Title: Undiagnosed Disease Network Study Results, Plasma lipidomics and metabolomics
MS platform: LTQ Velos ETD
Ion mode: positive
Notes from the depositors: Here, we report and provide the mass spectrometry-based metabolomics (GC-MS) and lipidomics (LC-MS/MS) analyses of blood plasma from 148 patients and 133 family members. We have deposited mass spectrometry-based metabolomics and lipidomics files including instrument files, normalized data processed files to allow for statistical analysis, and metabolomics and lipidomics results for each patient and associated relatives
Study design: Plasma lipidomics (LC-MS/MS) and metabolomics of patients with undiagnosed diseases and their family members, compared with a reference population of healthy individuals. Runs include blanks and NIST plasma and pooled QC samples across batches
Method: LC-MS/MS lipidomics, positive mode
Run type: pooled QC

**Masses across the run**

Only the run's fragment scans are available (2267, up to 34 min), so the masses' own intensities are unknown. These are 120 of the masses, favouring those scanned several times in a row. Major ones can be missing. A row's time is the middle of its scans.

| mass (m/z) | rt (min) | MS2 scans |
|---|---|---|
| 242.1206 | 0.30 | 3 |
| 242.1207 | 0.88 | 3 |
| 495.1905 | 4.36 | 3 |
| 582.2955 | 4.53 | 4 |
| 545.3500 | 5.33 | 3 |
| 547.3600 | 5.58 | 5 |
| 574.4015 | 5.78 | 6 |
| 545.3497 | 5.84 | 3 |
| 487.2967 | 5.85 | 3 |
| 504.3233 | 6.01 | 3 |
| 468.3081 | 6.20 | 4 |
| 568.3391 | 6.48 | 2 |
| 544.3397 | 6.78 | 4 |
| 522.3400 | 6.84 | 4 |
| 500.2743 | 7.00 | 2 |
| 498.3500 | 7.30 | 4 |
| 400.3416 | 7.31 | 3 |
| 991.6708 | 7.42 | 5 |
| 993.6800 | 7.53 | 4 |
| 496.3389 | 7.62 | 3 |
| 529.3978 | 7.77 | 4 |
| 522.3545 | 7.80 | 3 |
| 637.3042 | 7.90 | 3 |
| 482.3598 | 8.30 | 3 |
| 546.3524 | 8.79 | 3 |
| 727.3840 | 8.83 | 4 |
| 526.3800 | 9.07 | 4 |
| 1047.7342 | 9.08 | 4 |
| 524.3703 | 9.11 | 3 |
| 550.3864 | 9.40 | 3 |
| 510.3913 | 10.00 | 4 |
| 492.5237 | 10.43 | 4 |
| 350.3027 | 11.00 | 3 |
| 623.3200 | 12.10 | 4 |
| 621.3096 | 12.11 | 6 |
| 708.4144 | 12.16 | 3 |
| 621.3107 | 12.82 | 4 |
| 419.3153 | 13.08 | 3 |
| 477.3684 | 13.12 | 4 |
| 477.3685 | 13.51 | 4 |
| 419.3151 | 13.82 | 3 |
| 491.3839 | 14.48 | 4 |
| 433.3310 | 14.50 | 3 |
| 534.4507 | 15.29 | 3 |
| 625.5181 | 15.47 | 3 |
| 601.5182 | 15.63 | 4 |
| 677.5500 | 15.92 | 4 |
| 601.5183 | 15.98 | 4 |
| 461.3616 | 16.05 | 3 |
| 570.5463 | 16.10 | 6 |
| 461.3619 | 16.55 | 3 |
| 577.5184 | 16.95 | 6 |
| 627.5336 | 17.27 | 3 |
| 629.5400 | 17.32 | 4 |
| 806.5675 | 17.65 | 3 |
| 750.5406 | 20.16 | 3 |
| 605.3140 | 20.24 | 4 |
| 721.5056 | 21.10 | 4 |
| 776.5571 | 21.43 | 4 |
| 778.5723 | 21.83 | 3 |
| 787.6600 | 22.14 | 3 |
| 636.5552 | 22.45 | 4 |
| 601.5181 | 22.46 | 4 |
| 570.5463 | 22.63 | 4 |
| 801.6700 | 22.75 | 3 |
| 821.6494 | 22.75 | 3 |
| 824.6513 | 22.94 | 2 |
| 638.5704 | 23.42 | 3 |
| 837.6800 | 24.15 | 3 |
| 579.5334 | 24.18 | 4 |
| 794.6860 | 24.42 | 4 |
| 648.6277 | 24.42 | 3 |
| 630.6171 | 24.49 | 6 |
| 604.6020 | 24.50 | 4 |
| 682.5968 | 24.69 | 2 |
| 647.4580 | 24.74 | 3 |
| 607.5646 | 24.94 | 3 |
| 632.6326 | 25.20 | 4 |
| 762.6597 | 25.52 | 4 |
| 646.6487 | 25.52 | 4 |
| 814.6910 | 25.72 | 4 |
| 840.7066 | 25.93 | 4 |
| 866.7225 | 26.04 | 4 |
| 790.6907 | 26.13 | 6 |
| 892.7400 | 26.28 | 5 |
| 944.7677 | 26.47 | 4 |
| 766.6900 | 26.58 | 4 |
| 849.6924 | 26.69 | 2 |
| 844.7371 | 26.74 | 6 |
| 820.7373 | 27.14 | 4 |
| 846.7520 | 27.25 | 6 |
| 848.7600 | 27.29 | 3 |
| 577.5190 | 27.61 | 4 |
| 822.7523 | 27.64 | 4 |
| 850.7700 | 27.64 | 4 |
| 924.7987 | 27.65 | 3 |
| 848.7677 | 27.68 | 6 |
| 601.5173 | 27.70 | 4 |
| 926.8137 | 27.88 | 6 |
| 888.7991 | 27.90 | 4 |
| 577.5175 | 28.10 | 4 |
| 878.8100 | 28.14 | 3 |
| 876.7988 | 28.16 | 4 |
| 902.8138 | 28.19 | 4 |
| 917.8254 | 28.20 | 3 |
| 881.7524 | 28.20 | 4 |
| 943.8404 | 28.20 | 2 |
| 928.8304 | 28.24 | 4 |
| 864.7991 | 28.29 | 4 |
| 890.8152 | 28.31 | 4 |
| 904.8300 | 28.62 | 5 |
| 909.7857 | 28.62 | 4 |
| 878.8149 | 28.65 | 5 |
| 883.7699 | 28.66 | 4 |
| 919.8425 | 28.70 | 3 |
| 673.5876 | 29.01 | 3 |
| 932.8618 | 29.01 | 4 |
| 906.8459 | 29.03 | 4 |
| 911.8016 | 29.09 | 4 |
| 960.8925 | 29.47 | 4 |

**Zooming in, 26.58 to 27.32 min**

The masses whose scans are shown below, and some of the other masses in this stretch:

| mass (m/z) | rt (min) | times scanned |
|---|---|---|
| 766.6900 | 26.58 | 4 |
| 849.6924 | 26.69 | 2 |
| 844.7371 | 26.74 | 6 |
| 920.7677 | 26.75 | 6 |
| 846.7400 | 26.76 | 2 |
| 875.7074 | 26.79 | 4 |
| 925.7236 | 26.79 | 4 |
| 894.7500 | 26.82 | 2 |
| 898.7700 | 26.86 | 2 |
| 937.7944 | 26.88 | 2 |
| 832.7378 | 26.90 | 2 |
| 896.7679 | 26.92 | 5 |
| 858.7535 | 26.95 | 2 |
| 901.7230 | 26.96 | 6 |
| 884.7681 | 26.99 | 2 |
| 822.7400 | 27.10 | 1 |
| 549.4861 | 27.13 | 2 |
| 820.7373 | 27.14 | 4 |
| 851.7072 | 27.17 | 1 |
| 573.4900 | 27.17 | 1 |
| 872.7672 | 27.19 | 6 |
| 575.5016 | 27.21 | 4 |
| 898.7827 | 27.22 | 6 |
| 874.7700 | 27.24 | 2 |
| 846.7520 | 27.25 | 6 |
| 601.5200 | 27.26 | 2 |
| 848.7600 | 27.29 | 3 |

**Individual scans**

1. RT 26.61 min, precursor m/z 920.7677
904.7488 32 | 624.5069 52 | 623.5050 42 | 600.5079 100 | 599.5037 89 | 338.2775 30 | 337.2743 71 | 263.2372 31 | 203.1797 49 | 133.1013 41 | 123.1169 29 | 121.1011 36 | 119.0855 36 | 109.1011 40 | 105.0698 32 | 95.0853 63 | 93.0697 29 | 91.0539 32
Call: triacylglycerol; TG 56:8; C59H98O6; [M+NH4]+.
Assigned peaks: 91.0539: C7H7+; 93.0697: C7H9+; 95.0853: C7H11+; 105.0698: C8H9+; 109.1011: C8H13+; 119.0855: C9H11+; 121.1011: C9H13+; 123.1169: C9H15+; 133.1013: C10H13+; 203.1797: C15H23+; 263.2372: C18H31O+; 337.2743: C21H37O3+; 599.5037: C39H67O4+; 623.5050: C41H67O4+; 904.7488: C59H100O6+•

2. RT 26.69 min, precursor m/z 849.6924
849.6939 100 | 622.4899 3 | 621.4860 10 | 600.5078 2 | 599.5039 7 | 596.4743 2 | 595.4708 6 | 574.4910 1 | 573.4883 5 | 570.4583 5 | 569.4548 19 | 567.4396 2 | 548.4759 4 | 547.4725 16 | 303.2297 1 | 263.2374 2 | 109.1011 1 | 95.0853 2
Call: Ion formula probably C53H94NaO6+.
Assigned peaks: 95.0853: C7H11+; 109.1011: C8H13+; 263.2374: C18H31O+; 303.2297: C18H32NaO2+; 547.4725: C35H63O4+; 573.4883: C37H65O4+; 599.5039: C39H67O4+; 621.4860: C39H66NaO4+; 849.6939: C53H94NaO6+ precursor

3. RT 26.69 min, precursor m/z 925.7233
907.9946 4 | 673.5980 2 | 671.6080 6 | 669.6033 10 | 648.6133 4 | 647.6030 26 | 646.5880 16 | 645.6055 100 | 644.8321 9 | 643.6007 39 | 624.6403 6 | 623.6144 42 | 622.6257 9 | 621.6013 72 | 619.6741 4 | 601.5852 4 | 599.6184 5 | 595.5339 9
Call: Comes out with scan 1, and the two masses fit one molecule, C59H98O6, as [M+NH4]+ there and [M+Na]+ here. The ion is then C59H98NaO6+.

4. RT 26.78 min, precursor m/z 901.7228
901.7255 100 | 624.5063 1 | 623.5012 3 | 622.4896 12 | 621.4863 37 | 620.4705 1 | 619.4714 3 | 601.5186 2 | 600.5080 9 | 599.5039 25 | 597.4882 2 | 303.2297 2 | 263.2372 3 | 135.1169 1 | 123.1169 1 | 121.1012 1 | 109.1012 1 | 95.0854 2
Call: Ion formula probably C57H98NaO6+.
Assigned peaks: 95.0854: C7H11+; 263.2372: C18H31O+; 303.2297: C18H32NaO2+; 597.4882: C39H65O4+; 599.5039: C39H67O4+; 901.7255: C57H98NaO6+ precursor

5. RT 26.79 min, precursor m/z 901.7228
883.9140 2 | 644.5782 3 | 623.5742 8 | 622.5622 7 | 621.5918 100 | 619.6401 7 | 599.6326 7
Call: Ion formula probably C57H98NaO6+.
Assigned peaks: 619.6401: C42H83O2+; 621.5918: C42H78NaO+

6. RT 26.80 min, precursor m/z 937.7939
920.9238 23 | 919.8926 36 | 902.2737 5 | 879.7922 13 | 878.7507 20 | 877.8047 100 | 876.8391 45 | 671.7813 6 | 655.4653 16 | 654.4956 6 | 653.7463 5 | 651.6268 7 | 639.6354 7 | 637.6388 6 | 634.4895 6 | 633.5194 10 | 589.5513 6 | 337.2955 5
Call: Ion formula probably C59H105N2O6+. Another ion of the same compound would help confirm this.

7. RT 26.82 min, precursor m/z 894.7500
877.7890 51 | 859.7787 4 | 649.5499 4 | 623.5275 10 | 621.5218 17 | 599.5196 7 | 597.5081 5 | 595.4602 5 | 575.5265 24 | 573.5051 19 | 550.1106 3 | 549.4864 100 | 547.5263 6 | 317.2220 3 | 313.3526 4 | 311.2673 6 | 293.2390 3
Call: The ion is C57H100NO6+. Confidence 0.96. Likely class: Glycerolipids. A better scan would help confirm this.
Assigned peaks: 549.4864: C35H65O4+; 575.5265: C37H69NO3+•; 597.5081: C36H69O6+; 621.5218: C42H69O3+; 623.5275: C41H69NO3+•

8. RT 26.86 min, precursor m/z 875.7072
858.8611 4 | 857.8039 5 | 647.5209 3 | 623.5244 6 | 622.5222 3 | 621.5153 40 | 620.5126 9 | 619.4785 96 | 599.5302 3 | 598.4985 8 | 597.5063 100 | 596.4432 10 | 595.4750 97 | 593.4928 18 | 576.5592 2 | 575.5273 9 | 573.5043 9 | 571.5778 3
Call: The ion is C55H96NaO6+. A better scan would help confirm this.

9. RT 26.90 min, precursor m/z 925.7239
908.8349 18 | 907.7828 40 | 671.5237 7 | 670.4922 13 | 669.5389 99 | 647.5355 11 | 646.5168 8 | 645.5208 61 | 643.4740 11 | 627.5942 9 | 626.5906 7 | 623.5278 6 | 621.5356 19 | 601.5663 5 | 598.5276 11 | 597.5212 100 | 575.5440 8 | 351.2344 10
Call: This mass peaks at the same time as that of scan 1, and together they fit one molecule, C59H98O6, as [M+NH4]+ there and [M+Na]+ here. That would make the ion C59H98NaO6+.
Assigned peaks: 597.5212: C38H70NaO3+; 627.5942: C39H79O5+; 643.4740: C43H63O4+; 645.5208: C42H70NaO3+; 647.5355: C42H72NaO3+; 670.4922: C43H67NaO4+•

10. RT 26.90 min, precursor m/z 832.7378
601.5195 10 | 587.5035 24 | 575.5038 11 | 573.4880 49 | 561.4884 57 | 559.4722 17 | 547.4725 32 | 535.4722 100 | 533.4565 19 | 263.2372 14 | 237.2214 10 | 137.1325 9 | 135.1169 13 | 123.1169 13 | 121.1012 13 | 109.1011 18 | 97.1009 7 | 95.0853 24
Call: [M+NH4]+ of TG 49:3, C52H94O6 (rule-based lipid annotation).
Assigned peaks: 95.0853: C7H11+; 97.1009: C7H13+; 109.1011: C8H13+; 121.1012: C9H13+; 123.1169: C9H15+; 135.1169: C10H15+; 137.1325: C10H17+; 237.2214: C16H29O+; 263.2372: C18H31O+; 533.4565: C34H61O4+; 535.4722: C34H63O4+; 547.4725: C35H63O4+; 559.4722: C36H63O4+; 561.4884: C36H65O4+; 573.4880: C37H65O4+; 575.5038: C37H67O4+; 587.5035: C38H67O4+; 601.5195: C39H69O4+

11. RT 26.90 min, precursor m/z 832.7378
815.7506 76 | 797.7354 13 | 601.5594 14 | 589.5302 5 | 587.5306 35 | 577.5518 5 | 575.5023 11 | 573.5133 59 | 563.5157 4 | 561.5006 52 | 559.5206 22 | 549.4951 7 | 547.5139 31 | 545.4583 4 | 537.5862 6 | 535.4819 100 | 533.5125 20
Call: The ion is C52H98NO6+.

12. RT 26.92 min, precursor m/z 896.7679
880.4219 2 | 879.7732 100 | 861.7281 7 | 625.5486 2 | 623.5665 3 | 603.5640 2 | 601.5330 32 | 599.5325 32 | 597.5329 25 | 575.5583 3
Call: Ion formula probably C57H102NO6+.

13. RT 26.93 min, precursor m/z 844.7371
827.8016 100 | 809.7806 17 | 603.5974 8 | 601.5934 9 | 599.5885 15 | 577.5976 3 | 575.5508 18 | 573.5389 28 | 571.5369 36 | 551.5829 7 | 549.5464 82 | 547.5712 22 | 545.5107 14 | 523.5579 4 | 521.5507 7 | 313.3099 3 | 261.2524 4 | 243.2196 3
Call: The ion is C53H98NO6+. A better scan would help confirm this.

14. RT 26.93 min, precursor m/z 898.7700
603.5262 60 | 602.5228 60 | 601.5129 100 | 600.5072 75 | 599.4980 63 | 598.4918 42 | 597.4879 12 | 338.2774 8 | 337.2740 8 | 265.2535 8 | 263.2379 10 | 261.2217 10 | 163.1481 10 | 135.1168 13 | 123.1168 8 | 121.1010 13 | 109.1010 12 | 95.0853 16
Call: Low-mass fragments fit 163.1481 C12H19+, 135.1168 C10H15+, 123.1168 C9H15+, 121.1010 C9H13+, 109.1010 C8H13+, 95.0853 C7H11+. Formula: undetermined. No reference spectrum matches.

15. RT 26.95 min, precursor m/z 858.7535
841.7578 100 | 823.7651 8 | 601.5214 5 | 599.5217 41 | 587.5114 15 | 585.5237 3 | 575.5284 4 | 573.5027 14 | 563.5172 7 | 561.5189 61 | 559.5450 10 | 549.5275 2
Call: The ion is C54H100NO6+. A better scan would help confirm this.

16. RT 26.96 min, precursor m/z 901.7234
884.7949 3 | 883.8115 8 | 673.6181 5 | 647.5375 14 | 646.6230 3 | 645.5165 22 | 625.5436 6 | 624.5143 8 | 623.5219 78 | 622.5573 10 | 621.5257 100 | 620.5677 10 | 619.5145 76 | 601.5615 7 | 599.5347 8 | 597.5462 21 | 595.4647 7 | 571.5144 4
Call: C57H98NaO6+; most likely C57H98O6 as [M+Na]+. No structure assigned. Confidence 0.92. Likely class: Glycerolipids. A better scan would help confirm this.
Assigned peaks: 597.5462: C37H73O5+; 599.5347: C38H72NaO3+; 621.5257: C42H69O3+

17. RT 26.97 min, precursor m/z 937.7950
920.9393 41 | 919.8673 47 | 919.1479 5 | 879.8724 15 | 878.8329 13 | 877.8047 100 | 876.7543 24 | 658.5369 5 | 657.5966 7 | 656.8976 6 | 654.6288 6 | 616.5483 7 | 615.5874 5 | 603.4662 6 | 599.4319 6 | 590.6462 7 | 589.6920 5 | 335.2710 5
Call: Ion formula probably C59H105N2O6+. Another ion of the same compound would help confirm this.

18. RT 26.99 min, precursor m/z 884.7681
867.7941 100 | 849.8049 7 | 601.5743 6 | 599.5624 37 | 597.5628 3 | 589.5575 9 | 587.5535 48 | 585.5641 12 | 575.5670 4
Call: Ion formula probably C56H102NO6+. Much of the strong signal is not assigned to this ion.

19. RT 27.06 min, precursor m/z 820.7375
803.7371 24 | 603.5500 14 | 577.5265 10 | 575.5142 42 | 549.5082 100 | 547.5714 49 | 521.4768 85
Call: The ion is C51H98NO6+. A better scan would help confirm this.

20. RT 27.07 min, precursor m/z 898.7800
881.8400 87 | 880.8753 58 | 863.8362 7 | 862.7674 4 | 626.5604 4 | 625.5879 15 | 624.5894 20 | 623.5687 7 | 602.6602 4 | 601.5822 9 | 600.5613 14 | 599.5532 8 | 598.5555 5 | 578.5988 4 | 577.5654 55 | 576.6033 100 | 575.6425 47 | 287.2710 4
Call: The ion is C57H104NO6+. A better scan would help confirm this.

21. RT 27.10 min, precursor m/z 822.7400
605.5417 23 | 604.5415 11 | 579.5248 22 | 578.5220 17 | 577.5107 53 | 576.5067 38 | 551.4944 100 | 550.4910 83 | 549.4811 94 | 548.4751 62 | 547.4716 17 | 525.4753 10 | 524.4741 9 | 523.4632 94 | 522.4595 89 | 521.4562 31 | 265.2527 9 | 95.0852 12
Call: Low-mass fragments fit 95.0852 C7H11+. Formula: undetermined. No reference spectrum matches.

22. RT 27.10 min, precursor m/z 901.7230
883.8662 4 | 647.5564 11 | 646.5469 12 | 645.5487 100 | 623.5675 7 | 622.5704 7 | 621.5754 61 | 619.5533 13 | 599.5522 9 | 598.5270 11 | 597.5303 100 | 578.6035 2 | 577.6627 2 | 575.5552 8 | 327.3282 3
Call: The ion is C57H98NaO6+. A better scan would help confirm this.

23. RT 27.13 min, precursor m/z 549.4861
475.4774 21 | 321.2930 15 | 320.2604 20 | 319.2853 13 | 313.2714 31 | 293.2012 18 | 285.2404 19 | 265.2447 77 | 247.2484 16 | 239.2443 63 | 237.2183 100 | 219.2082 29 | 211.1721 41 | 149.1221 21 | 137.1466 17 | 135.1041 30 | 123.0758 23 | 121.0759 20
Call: The ion is C35H65O4+. A better scan would help confirm this.

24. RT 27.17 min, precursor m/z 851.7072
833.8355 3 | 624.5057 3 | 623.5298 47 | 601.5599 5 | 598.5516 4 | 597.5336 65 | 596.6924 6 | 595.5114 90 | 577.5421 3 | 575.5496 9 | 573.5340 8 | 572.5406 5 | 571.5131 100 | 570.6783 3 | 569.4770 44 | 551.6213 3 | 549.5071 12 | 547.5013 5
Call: Ion formula probably C55H95O6+. A better scan would help confirm this.

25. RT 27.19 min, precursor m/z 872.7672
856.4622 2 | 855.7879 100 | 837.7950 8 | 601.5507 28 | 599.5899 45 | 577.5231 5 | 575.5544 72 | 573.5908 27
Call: The ion is C55H102NO6+. A better scan would help confirm this. Much of the strong signal is not assigned to this ion.

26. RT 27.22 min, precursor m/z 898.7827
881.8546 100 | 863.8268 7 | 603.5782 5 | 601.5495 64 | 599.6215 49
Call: Ion formula probably C57H104NO6+. A better scan would help confirm this.

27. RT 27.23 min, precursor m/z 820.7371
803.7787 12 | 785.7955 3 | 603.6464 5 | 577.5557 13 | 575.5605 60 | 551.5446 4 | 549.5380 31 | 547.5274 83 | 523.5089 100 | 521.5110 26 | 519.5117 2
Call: The ion is C51H98NO6+. A better scan would help confirm this.

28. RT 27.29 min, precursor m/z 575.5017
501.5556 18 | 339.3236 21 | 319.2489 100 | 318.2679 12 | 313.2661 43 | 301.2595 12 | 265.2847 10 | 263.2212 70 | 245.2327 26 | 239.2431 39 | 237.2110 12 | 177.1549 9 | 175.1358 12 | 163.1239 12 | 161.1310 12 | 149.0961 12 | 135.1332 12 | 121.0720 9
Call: The ion is C37H67O4+. A better scan would help confirm this.

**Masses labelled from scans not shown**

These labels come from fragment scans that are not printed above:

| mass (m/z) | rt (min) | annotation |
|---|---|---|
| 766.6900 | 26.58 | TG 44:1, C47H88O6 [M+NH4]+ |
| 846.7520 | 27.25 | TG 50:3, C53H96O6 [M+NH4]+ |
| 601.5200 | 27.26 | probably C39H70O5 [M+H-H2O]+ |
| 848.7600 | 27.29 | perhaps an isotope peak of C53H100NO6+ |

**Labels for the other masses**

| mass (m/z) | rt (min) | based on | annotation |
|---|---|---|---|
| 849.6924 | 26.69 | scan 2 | tentatively C53H94NaO6+ |
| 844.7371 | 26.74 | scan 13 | probably C53H98NO6+ |
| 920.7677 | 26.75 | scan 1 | TG 56:8, C59H98O6 [M+NH4]+ |
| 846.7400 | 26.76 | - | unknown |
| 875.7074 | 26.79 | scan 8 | probably C55H96NaO6+ |
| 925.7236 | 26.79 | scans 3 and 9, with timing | probably [M+Na]+ of the molecule that gives 920.7677 (TG 56:8) |
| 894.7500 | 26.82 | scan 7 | probably C57H100NO6+ |
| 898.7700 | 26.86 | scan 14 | unknown |
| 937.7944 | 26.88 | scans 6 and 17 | tentatively C59H105N2O6+ |
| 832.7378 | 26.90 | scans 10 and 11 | TG 49:3, C52H94O6 [M+NH4]+ |
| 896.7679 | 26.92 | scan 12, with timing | probably [M+NH4]+ of the molecule that gives 901.7230 (C57H98O6) |
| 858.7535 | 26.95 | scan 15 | probably C54H100NO6+ |
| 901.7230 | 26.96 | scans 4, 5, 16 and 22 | probably C57H98O6 [M+Na]+ |
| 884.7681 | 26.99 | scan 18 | tentatively C56H102NO6+ (the spectrum may be mixed) |
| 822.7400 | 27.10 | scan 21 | unknown |
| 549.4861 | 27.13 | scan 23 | probably C35H65O4+ |
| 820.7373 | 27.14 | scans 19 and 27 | probably C51H98NO6+ |
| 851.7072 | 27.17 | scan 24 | tentatively C55H95O6+ |
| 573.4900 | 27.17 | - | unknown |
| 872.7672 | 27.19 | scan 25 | probably C55H102NO6+ (the spectrum may be mixed) |
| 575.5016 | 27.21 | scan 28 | probably C37H67O4+ |
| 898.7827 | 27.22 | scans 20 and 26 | probably C57H104NO6+ |
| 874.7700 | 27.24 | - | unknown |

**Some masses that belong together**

- At 26.75 min, 2 masses probably come from one molecule, TG 56:8 (C59H98O6): 920.7677 [M+NH4]+ and 925.7236 [M+Na]+.
- At 26.96 min, 2 masses probably come from one molecule, C57H98O6: 901.7230 [M+Na]+ and 896.7679 [M+NH4]+.